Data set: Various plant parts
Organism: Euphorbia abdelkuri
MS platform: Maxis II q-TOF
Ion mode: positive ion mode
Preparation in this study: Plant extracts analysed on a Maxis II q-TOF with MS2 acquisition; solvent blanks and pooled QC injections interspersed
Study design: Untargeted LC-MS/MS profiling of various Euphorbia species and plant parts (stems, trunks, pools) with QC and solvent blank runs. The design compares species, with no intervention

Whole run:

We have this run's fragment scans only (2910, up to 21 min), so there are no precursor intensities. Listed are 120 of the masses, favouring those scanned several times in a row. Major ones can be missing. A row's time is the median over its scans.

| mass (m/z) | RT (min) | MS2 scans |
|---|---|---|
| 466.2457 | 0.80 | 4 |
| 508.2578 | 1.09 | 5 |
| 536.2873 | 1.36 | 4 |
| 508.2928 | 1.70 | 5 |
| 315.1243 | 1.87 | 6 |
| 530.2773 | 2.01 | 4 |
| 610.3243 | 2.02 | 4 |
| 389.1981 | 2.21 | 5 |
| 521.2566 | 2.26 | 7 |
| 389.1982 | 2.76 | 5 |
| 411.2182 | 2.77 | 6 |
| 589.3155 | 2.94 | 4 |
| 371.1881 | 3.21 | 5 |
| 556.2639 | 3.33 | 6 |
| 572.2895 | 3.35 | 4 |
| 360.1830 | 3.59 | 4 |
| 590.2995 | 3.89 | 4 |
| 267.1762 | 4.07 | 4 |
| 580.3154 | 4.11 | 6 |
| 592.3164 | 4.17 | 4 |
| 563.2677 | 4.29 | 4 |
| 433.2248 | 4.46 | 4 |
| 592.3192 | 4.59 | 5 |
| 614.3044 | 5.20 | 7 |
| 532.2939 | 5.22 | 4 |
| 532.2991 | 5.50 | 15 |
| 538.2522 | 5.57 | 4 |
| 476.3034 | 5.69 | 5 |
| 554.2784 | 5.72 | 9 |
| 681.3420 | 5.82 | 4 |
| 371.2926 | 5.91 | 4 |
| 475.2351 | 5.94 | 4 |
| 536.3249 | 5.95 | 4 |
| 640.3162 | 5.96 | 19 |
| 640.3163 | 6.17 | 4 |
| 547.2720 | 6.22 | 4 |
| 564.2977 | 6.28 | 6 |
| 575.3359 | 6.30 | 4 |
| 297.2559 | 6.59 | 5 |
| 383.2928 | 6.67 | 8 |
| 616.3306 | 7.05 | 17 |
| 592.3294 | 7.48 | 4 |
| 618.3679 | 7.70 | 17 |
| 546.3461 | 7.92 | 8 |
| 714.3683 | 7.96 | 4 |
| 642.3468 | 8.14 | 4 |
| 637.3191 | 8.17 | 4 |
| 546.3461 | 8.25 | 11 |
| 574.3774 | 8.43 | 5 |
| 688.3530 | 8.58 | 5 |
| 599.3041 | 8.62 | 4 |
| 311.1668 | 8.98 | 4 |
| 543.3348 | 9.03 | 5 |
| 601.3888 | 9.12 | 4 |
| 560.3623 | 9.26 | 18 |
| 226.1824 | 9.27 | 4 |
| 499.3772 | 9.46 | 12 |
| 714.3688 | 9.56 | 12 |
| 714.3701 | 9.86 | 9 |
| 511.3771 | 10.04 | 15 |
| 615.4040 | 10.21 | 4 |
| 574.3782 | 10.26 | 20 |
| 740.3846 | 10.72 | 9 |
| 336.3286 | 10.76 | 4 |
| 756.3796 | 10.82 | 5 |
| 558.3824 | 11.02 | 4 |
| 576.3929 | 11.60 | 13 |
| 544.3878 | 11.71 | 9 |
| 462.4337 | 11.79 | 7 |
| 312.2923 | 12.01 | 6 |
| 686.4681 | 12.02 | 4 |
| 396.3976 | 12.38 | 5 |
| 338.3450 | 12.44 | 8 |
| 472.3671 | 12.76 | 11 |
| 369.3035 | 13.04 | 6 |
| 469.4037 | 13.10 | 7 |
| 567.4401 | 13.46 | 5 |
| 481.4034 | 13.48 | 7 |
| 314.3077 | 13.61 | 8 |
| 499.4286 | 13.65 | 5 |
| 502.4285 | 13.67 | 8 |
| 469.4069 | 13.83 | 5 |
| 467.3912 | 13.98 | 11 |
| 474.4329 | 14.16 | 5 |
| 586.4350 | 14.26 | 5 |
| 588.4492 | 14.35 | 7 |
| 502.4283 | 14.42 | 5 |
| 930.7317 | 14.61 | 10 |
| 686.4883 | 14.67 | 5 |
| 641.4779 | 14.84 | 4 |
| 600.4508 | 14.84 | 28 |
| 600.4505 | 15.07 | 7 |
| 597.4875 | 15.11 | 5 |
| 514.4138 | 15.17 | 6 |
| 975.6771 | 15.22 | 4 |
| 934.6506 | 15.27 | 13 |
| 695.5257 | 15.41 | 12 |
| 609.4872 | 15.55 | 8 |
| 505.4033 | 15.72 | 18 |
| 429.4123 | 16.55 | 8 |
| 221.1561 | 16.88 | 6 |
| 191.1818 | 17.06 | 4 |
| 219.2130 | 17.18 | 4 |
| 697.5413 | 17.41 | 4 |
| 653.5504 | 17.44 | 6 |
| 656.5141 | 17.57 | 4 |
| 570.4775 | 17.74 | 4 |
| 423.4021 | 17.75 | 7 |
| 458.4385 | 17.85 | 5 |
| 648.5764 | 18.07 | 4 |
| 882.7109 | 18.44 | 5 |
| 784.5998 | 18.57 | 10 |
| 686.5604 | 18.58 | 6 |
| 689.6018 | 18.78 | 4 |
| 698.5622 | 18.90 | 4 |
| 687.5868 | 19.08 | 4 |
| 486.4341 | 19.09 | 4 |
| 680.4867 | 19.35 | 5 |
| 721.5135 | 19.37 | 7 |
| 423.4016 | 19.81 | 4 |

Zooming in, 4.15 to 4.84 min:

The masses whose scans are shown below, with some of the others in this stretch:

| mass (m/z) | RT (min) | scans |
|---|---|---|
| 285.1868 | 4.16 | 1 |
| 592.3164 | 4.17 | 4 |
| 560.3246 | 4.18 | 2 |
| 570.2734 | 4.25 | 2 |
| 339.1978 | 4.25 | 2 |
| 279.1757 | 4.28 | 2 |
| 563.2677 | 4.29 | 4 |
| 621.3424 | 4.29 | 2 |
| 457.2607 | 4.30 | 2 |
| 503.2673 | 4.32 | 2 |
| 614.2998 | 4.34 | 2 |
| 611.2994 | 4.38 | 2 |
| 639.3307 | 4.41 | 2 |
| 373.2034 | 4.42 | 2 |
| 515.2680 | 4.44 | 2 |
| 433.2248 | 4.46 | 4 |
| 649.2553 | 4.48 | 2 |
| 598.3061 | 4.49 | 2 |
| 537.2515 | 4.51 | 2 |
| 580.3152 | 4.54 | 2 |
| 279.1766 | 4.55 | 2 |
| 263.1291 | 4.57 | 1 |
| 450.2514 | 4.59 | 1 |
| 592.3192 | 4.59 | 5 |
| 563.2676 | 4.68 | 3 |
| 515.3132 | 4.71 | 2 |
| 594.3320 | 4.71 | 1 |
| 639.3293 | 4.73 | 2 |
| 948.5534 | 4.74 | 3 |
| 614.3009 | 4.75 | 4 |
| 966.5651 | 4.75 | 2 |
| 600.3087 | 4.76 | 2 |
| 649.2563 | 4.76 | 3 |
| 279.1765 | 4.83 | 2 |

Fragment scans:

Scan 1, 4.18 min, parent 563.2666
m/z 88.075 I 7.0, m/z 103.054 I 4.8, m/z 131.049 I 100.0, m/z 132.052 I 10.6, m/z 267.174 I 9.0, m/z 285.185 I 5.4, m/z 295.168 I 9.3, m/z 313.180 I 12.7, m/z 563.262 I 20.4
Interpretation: Composition C33H39O8+; not identified further. Estimated probability 0.94.
Peak assignments: m/z 103.054 C8H7+; m/z 131.049 C9H7O+; m/z 267.174 C19H23O+; m/z 285.185 C19H25O2+; m/z 313.180 C20H25O3+; m/z 563.262 C33H39O8+ precursor

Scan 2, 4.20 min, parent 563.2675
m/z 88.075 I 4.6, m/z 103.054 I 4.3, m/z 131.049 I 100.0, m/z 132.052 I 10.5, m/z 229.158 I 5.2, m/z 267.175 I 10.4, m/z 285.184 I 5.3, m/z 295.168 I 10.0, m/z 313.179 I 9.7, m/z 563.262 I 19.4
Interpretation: Composition C33H39O8+; not identified further. Estimated probability 0.94.
Peak assignments: m/z 103.054 C8H7+; m/z 131.049 C9H7O+; m/z 229.158 C16H21O+; m/z 267.175 C19H23O+; m/z 285.184 C19H25O2+; m/z 313.179 C20H25O3+; m/z 563.262 C33H39O8+ precursor

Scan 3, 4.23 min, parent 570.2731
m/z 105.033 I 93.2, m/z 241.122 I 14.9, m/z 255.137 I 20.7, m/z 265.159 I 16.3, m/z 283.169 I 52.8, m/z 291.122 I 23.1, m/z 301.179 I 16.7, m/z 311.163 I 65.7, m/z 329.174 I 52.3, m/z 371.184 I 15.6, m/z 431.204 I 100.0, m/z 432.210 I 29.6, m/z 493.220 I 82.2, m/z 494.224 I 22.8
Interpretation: Ion C31H40NO9+, likely [M+NH4]+ of C31H36O9; structure open. Estimated probability 1.00. Likely class: Prenol lipids.
Peak assignments: m/z 105.033 C7H5O+; m/z 241.122 C16H17O2+; m/z 255.137 C17H19O2+; m/z 265.159 C19H21O+; m/z 283.169 C19H23O2+; m/z 291.122 C16H19O5+; m/z 301.179 C19H25O3+; m/z 311.163 C20H23O3+; m/z 329.174 C20H25O4+; m/z 371.184 C22H27O5+ (loss of C9H13NO4); m/z 431.204 C24H31O7+ (loss of C7H9NO2); m/z 493.220 C29H33O7+ (loss of C2H7NO2)

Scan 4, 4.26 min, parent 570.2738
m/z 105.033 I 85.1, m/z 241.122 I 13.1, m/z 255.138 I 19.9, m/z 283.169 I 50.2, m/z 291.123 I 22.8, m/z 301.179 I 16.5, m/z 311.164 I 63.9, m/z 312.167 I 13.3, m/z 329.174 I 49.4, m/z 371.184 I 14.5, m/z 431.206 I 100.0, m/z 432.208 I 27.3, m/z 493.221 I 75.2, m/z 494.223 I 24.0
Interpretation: Ion C31H40NO9+, likely [M+NH4]+ of C31H36O9; structure open. Estimated probability 1.00. Likely class: Prenol lipids.
Peak assignments: m/z 105.033 C7H5O+; m/z 241.122 C16H17O2+; m/z 255.138 C17H19O2+; m/z 283.169 C19H23O2+; m/z 291.123 C16H19O5+; m/z 301.179 C19H25O3+; m/z 311.164 C20H23O3+; m/z 329.174 C20H25O4+; m/z 371.184 C22H27O5+ (loss of C9H13NO4); m/z 431.206 C24H31O7+ (loss of C7H9NO2); m/z 493.221 C29H33O7+ (loss of C2H7NO2)

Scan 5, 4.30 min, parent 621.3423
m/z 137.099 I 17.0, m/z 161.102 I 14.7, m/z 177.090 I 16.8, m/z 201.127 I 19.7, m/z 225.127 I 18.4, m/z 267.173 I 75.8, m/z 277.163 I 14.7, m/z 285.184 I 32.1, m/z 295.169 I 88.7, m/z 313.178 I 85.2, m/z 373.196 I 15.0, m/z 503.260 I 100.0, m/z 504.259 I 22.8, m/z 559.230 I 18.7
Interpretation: Best ion formula, uncertain: C37H49O8+. Estimated probability 0.58.
Peak assignments: m/z 177.090 C11H13O2+; m/z 201.127 C14H17O+; m/z 225.127 C16H17O+; m/z 267.173 C19H23O+; m/z 277.163 C13H25O6+; m/z 285.184 C19H25O2+; m/z 313.178 C20H25O3+; m/z 373.196 C22H29O5+

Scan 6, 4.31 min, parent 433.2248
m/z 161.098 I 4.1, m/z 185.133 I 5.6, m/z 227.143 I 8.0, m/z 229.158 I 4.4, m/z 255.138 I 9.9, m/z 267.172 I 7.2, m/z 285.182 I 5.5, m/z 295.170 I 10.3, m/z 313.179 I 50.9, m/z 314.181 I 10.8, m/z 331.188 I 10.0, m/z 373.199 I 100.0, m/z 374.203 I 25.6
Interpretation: Ion C24H33O7+, likely [M+H]+ of C24H32O7; structure open. Estimated probability 0.96.
Peak assignments: m/z 185.133 C14H17+; m/z 227.143 C16H19O+; m/z 229.158 C16H21O+; m/z 255.138 C17H19O2+ (loss of C7H14O5); m/z 267.172 C19H23O+ (loss of C5H10O6); m/z 285.182 C19H25O2+ (loss of C5H8O5); m/z 313.179 C20H25O3+ (loss of C4H8O4); m/z 331.188 C20H27O4+ (loss of C4H6O3); m/z 373.199 C22H29O5+ (loss of C2H4O2)

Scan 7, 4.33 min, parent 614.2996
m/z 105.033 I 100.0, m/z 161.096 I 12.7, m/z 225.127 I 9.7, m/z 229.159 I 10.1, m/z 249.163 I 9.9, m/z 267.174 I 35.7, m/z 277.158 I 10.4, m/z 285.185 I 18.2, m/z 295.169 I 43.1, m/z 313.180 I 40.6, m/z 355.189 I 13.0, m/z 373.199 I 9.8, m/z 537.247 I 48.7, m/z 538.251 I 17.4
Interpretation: Ion C33H44NO10+, likely [M+NH4]+ of C33H40O10; structure open. Estimated probability 0.91.
Peak assignments: m/z 105.033 C7H5O+; m/z 161.096 C11H13O+; m/z 225.127 C16H17O+; m/z 229.159 C16H21O+; m/z 249.163 C19H21+; m/z 267.174 C19H23O+; m/z 277.158 C20H21O+; m/z 285.185 C19H25O2+; m/z 313.180 C20H25O3+; m/z 355.189 C22H27O4+; m/z 373.199 C22H29O5+; m/z 537.247 C31H37O8+ (loss of C2H7NO2)

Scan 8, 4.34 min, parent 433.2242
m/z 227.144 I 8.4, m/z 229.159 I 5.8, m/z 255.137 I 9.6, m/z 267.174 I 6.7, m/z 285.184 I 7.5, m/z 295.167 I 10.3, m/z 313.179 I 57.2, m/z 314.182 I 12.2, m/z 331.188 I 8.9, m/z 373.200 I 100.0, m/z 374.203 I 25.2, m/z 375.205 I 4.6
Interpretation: Ion C24H33O7+, likely [M+H]+ of C24H32O7; structure open. Estimated probability 0.95.
Peak assignments: m/z 227.144 C16H19O+; m/z 229.159 C16H21O+; m/z 255.137 C17H19O2+ (loss of C7H14O5); m/z 267.174 C19H23O+ (loss of C5H10O6); m/z 285.184 C19H25O2+ (loss of C5H8O5); m/z 313.179 C20H25O3+ (loss of C4H8O4); m/z 331.188 C20H27O4+ (loss of C4H6O3); m/z 373.200 C22H29O5+ (loss of C2H4O2)

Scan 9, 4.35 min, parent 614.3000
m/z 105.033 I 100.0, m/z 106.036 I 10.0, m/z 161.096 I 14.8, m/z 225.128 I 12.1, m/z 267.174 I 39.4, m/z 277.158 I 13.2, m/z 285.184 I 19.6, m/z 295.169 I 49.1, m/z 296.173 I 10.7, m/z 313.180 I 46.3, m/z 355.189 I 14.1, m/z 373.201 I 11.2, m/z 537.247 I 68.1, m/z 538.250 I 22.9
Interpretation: Ion C33H44NO10+, likely [M+NH4]+ of C33H40O10; structure open. Estimated probability 0.91.
Peak assignments: m/z 105.033 C7H5O+; m/z 161.096 C11H13O+; m/z 225.128 C16H17O+; m/z 267.174 C19H23O+; m/z 277.158 C20H21O+; m/z 285.184 C19H25O2+; m/z 313.180 C20H25O3+; m/z 355.189 C22H27O4+; m/z 373.201 C22H29O5+; m/z 537.247 C31H37O8+ (loss of C2H7NO2)

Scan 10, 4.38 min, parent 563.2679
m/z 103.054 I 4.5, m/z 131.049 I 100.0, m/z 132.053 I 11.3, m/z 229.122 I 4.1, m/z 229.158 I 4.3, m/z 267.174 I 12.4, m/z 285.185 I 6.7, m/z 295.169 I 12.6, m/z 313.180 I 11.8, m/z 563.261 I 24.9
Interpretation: Composition C33H39O8+; not identified further. Estimated probability 0.94.
Peak assignments: m/z 103.054 C8H7+; m/z 131.049 C9H7O+; m/z 229.122 C15H17O2+; m/z 229.158 C16H21O+; m/z 267.174 C19H23O+; m/z 285.185 C19H25O2+; m/z 313.180 C20H25O3+; m/z 563.261 C33H39O8+ precursor

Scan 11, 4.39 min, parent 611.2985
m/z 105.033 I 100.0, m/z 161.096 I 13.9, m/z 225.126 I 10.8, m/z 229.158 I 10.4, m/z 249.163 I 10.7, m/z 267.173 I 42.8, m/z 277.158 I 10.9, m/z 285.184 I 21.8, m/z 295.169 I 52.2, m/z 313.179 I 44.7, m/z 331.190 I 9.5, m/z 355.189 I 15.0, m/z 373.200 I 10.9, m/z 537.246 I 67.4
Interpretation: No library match. Tentative formulas, best first: C38H43O7+ 0.11.

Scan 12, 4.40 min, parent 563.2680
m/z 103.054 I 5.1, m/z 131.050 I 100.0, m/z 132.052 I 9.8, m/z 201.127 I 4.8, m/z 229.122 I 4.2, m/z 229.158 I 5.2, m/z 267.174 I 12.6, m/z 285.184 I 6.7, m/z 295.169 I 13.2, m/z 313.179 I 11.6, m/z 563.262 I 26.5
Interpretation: Composition C33H39O8+; not identified further. Estimated probability 0.94.
Peak assignments: m/z 103.054 C8H7+; m/z 131.050 C9H7O+; m/z 201.127 C14H17O+; m/z 229.122 C15H17O2+; m/z 229.158 C16H21O+; m/z 267.174 C19H23O+; m/z 285.184 C19H25O2+; m/z 313.179 C20H25O3+; m/z 563.262 C33H39O8+ precursor

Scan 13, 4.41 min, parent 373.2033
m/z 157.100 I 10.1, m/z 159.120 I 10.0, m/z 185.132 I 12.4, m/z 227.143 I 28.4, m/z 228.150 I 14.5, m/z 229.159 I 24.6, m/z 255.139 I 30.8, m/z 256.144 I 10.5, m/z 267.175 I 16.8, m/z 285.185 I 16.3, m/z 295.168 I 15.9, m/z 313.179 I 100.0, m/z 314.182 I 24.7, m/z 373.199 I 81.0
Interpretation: Composition C22H29O5+; not identified further. Estimated probability 1.00.
Peak assignments: m/z 157.100 C12H13+; m/z 185.132 C14H17+ (loss of C8H12O5); m/z 227.143 C16H19O+ (loss of C6H10O4); m/z 229.159 C16H21O+ (loss of C6H8O4); m/z 255.139 C17H19O2+ (loss of C5H10O3); m/z 267.175 C19H23O+ (loss of C3H6O4); m/z 285.185 C19H25O2+ (loss of C3H4O3); m/z 313.179 C20H25O3+ (loss of C2H4O2); m/z 373.199 C22H29O5+ precursor

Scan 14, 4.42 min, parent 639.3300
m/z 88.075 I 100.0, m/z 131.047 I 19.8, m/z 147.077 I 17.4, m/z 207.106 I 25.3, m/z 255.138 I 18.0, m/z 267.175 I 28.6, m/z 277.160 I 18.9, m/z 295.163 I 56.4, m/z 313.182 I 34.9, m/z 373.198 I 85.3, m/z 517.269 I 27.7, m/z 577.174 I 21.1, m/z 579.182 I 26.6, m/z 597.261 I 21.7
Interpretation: Composition C35H47N2O9+; not identified further. Another ion of the same compound would help confirm this. Estimated probability 0.91.
Peak assignments: m/z 88.075 C4H10NO+; m/z 131.047 C9H7O+; m/z 147.077 C5H11N2O3+; m/z 255.138 C17H19O2+; m/z 267.175 C19H23O+; m/z 277.160 C20H21O+; m/z 517.269 C31H37N2O5+ (loss of C4H10O4)

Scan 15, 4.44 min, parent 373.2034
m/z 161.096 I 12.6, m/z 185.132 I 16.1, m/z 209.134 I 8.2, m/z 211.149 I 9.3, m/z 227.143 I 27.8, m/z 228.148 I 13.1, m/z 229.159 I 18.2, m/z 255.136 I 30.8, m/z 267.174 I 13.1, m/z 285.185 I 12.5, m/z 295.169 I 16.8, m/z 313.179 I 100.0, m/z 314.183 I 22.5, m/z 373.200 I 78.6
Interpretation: Composition C22H29O5+; not identified further. Estimated probability 1.00.
Peak assignments: m/z 161.096 C11H13O+; m/z 185.132 C14H17+ (loss of C8H12O5); m/z 209.134 C16H17+ (loss of C6H12O5); m/z 211.149 C16H19+ (loss of C6H10O5); m/z 227.143 C16H19O+ (loss of C6H10O4); m/z 229.159 C16H21O+ (loss of C6H8O4); m/z 255.136 C17H19O2+ (loss of C5H10O3); m/z 267.174 C19H23O+ (loss of C3H6O4); m/z 285.185 C19H25O2+ (loss of C3H4O3); m/z 313.179 C20H25O3+ (loss of C2H4O2); m/z 373.200 C22H29O5+ precursor

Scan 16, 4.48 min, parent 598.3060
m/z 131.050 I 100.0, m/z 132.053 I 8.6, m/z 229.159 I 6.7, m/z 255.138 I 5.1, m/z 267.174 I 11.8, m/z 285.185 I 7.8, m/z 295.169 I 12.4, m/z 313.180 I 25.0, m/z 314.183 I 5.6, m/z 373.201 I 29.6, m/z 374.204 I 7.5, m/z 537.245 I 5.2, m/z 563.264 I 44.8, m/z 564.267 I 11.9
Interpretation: Ion C33H44NO9+, likely [M+NH4]+ of C33H40O9; structure open. Estimated probability 0.97.
Peak assignments: m/z 131.050 C9H7O+; m/z 229.159 C16H21O+; m/z 255.138 C17H19O2+; m/z 267.174 C19H23O+; m/z 285.185 C19H25O2+; m/z 313.180 C20H25O3+; m/z 373.201 C22H29O5+; m/z 537.245 C31H37O8+ (loss of C2H7NO); m/z 563.264 C33H39O8+ (loss of H2O + NH3)

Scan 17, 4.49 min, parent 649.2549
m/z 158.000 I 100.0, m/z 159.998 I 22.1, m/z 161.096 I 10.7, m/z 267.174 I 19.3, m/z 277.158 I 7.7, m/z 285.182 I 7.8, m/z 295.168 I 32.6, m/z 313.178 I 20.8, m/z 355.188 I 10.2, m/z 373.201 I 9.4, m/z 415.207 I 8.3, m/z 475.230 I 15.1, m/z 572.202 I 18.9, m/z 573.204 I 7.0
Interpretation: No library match. Tentative formulas, best first: C30H41N4O10S+ 0.13.

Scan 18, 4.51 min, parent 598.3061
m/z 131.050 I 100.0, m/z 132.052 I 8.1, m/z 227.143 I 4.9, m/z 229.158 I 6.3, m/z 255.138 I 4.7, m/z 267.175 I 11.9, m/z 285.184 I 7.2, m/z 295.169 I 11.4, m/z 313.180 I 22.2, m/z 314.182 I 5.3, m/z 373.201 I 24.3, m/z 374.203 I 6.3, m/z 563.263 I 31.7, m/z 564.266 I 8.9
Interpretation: Ion C33H44NO9+, likely [M+NH4]+ of C33H40O9; structure open. Estimated probability 0.97.
Peak assignments: m/z 131.050 C9H7O+; m/z 227.143 C16H19O+; m/z 229.158 C16H21O+; m/z 255.138 C17H19O2+; m/z 267.175 C19H23O+; m/z 285.184 C19H25O2+; m/z 313.180 C20H25O3+; m/z 373.201 C22H29O5+; m/z 563.263 C33H39O8+ (loss of H2O + NH3)

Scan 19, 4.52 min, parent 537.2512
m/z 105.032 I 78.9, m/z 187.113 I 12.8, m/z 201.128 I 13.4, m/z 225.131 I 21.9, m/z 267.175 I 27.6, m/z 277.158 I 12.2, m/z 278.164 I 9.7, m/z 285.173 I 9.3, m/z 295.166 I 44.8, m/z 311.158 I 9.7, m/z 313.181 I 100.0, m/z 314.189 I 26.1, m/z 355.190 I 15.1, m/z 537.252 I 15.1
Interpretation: Best ion formula, uncertain: C31H37O8+. This scan alone may not settle the call. Estimated probability 0.90.
Peak assignments: m/z 105.032 C7H5O+; m/z 187.113 C13H15O+; m/z 201.128 C14H17O+; m/z 225.131 C9H21O6+; m/z 267.175 C19H23O+; m/z 277.158 C20H21O+; m/z 313.181 C20H25O3+; m/z 355.190 C22H27O4+ (loss of C9H10O4); m/z 537.252 C31H37O8+ precursor

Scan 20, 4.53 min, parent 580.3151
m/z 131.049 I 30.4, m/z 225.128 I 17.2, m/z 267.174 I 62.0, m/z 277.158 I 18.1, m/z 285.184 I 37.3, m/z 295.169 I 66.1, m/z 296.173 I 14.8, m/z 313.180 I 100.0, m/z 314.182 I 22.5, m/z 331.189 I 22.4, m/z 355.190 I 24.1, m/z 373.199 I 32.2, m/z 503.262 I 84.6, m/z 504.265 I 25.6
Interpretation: Ion C30H46NO10+, likely [M+NH4]+ of C30H42O10; structure open. Estimated probability 0.99. Likely class: Prenol lipids.
Peak assignments: m/z 131.049 C9H7O+; m/z 225.128 C16H17O+; m/z 267.174 C19H23O+; m/z 277.158 C20H21O+; m/z 285.184 C19H25O2+; m/z 313.180 C20H25O3+; m/z 331.189 C20H27O4+; m/z 355.190 C22H27O4+; m/z 373.199 C22H29O5+; m/z 503.262 C28H39O8+ (loss of C2H7NO2)

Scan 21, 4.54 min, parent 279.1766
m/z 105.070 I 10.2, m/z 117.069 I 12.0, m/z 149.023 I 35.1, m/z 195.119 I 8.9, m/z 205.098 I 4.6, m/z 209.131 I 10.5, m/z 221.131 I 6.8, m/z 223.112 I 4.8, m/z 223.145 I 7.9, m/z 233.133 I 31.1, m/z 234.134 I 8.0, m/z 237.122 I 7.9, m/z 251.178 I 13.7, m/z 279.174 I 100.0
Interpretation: Best ion formula, uncertain: C20H23O+. May be an in-source fragment. Estimated probability 0.71.
Peak assignments: m/z 105.070 C8H9+ (loss of C12H14O); m/z 117.069 C9H9+ (loss of C11H14O); m/z 209.131 C16H17+ (loss of C4H6O); m/z 221.131 C17H17+ (loss of C3H6O); m/z 223.112 C16H15O+ (loss of C4H8); m/z 233.133 C18H17+ (loss of C2H6O); m/z 251.178 C19H23+ (loss of CO); m/z 279.174 C20H23O+ precursor

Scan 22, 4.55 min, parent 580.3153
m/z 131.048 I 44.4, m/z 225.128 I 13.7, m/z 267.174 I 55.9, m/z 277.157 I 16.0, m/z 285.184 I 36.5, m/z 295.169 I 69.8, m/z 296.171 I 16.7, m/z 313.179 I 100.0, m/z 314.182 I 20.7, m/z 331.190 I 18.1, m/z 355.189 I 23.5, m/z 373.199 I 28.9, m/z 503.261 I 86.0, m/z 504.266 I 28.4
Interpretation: Ion C30H46NO10+, likely [M+NH4]+ of C30H42O10; structure open. Estimated probability 0.99. Likely class: Prenol lipids.
Peak assignments: m/z 131.048 C9H7O+; m/z 225.128 C16H17O+; m/z 267.174 C19H23O+; m/z 277.157 C20H21O+; m/z 285.184 C19H25O2+; m/z 313.179 C20H25O3+; m/z 331.190 C20H27O4+; m/z 355.189 C22H27O4+; m/z 373.199 C22H29O5+; m/z 503.261 C28H39O8+ (loss of C2H7NO2)

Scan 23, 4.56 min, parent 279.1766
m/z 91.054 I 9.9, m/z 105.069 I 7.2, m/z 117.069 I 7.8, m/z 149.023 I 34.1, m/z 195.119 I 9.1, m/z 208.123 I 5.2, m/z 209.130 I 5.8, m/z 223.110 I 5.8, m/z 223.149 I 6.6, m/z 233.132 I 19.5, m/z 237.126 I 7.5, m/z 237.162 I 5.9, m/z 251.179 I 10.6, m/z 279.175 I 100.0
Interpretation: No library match. No formula scored well. Losses from the precursor: C2H6O to 233.132.

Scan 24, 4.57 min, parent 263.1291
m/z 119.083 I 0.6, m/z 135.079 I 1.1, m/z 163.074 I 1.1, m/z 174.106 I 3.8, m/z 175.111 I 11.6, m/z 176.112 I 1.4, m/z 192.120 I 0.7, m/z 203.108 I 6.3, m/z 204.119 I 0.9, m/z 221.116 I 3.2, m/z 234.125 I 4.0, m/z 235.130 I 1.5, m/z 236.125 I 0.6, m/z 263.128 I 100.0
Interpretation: Best ion formula, uncertain: C15H19O4+. Estimated probability 0.82.
Peak assignments: m/z 135.079 C9H11O+ (loss of C6H8O3); m/z 163.074 C10H11O2+ (loss of C5H8O2); m/z 175.111 C12H15O+ (loss of C3H4O3); m/z 203.108 C13H15O2+ (loss of C2H4O2); m/z 221.116 C13H17O3+ (loss of C2H2O); m/z 263.128 C15H19O4+ precursor

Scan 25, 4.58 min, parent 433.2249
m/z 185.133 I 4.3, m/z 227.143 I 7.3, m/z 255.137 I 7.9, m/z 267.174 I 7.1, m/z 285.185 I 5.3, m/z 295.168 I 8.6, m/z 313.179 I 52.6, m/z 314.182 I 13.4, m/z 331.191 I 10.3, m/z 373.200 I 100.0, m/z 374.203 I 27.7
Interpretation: Ion C24H33O7+, likely [M+H]+ of C24H32O7; structure open. Estimated probability 0.96.
Peak assignments: m/z 185.133 C14H17+; m/z 227.143 C16H19O+; m/z 255.137 C17H19O2+ (loss of C7H14O5); m/z 267.174 C19H23O+ (loss of C5H10O6); m/z 285.185 C19H25O2+ (loss of C5H8O5); m/z 313.179 C20H25O3+ (loss of C4H8O4); m/z 331.191 C20H27O4+ (loss of C4H6O3); m/z 373.200 C22H29O5+ (loss of C2H4O2)

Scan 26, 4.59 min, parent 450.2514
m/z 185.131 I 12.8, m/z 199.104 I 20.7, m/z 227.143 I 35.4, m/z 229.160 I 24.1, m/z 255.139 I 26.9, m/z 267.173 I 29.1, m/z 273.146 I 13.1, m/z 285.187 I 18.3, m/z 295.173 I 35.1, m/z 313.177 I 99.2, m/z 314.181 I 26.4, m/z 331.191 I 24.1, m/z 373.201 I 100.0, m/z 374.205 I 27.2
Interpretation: Best ion formula, uncertain: C24H36NO7+. Another ion of the same compound would help confirm this. Estimated probability 0.63.
Peak assignments: m/z 185.131 C14H17+; m/z 227.143 C16H19O+; m/z 229.160 C16H21O+; m/z 255.139 C17H19O2+ (loss of C7H17NO5); m/z 267.173 C19H23O+ (loss of C5H13NO6); m/z 273.146 C17H21O3+ (loss of C7H15NO4); m/z 285.187 C19H25O2+ (loss of C5H11NO5); m/z 313.177 C20H25O3+ (loss of C4H11NO4); m/z 331.191 C20H27O4+ (loss of C4H9NO3); m/z 373.201 C22H29O5+ (loss of C2H7NO2)

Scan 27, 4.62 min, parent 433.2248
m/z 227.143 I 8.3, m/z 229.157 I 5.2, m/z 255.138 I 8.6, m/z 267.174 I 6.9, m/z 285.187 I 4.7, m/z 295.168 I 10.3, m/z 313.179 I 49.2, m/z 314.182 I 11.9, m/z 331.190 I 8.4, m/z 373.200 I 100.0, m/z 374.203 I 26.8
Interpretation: Ion C24H33O7+, likely [M+H]+ of C24H32O7; structure open. Estimated probability 0.96.
Peak assignments: m/z 227.143 C16H19O+; m/z 229.157 C16H21O+; m/z 255.138 C17H19O2+ (loss of C7H14O5); m/z 267.174 C19H23O+ (loss of C5H10O6); m/z 285.187 C19H25O2+ (loss of C5H8O5); m/z 313.179 C20H25O3+ (loss of C4H8O4); m/z 331.190 C20H27O4+ (loss of C4H6O3); m/z 373.200 C22H29O5+ (loss of C2H4O2)

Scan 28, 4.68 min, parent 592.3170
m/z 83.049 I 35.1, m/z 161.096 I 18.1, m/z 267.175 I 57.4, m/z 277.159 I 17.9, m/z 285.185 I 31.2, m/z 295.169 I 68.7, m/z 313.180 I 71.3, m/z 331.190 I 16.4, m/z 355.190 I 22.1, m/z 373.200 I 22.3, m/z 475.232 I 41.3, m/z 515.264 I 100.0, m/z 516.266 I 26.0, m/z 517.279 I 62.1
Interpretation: Ion C31H46NO10+, likely [M+NH4]+ of C31H42O10; structure open. Estimated probability 0.99.
Peak assignments: m/z 83.049 C5H7O+; m/z 161.096 C11H13O+; m/z 267.175 C19H23O+; m/z 277.159 C20H21O+; m/z 285.185 C19H25O2+; m/z 313.180 C20H25O3+; m/z 331.190 C20H27O4+; m/z 355.190 C22H27O4+; m/z 373.200 C22H29O5+; m/z 475.232 C26H35O8+ (loss of C5H11NO2); m/z 515.264 C29H39O8+ (loss of C2H7NO2); m/z 517.279 C29H41O8+ (loss of C2H5NO2)

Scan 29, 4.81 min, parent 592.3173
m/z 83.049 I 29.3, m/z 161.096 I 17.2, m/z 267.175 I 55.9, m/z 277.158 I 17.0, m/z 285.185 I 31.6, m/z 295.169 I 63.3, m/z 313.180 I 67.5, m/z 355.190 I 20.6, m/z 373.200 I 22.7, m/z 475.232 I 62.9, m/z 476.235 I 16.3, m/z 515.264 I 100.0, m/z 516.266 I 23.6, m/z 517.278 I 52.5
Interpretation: Ion C31H46NO10+, likely [M+NH4]+ of C31H42O10; structure open. Estimated probability 0.99.
Peak assignments: m/z 83.049 C5H7O+; m/z 161.096 C11H13O+; m/z 267.175 C19H23O+; m/z 277.158 C20H21O+; m/z 285.185 C19H25O2+; m/z 313.180 C20H25O3+; m/z 355.190 C22H27O4+; m/z 373.200 C22H29O5+; m/z 475.232 C26H35O8+ (loss of C5H11NO2); m/z 515.264 C29H39O8+ (loss of C2H7NO2); m/z 517.278 C29H41O8+ (loss of C2H5NO2)

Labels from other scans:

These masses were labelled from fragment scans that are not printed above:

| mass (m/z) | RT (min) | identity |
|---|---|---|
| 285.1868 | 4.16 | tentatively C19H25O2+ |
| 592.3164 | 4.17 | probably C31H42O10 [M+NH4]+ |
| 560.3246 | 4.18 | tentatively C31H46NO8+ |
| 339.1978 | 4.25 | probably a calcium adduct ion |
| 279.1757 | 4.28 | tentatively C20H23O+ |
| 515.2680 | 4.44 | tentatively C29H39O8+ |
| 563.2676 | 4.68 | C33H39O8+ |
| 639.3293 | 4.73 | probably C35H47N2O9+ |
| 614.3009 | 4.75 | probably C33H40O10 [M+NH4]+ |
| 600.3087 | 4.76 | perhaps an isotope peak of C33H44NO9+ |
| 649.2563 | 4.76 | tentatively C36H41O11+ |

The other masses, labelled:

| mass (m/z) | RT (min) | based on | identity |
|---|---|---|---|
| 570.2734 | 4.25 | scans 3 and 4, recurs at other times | probably C31H36O9 [M+NH4]+ (perhaps background, or a peak's tail) |
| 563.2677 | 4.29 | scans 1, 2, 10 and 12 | C33H39O8+ |
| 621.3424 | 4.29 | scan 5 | tentatively C37H49O8+ |
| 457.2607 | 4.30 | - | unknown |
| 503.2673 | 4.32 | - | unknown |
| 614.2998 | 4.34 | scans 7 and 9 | probably C33H40O10 [M+NH4]+ |
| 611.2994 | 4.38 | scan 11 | unknown |
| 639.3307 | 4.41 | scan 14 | probably C35H47N2O9+ |
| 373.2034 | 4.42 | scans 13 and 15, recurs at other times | C22H29O5+ (perhaps background, or a peak's tail) |
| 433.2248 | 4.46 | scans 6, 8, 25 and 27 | probably C24H32O7 [M+H]+ |
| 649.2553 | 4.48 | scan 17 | unknown |
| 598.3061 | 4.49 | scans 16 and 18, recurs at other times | probably C33H40O9 [M+NH4]+ (perhaps background, or a peak's tail) |
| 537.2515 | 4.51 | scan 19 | tentatively C31H37O8+ |
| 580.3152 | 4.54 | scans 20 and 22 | probably C30H42O10 [M+NH4]+ |
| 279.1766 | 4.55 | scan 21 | tentatively C20H23O+ |
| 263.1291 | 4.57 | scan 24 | tentatively C15H19O4+ |
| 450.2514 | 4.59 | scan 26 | tentatively C24H36NO7+ |
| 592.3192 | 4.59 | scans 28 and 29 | probably C31H42O10 [M+NH4]+ |
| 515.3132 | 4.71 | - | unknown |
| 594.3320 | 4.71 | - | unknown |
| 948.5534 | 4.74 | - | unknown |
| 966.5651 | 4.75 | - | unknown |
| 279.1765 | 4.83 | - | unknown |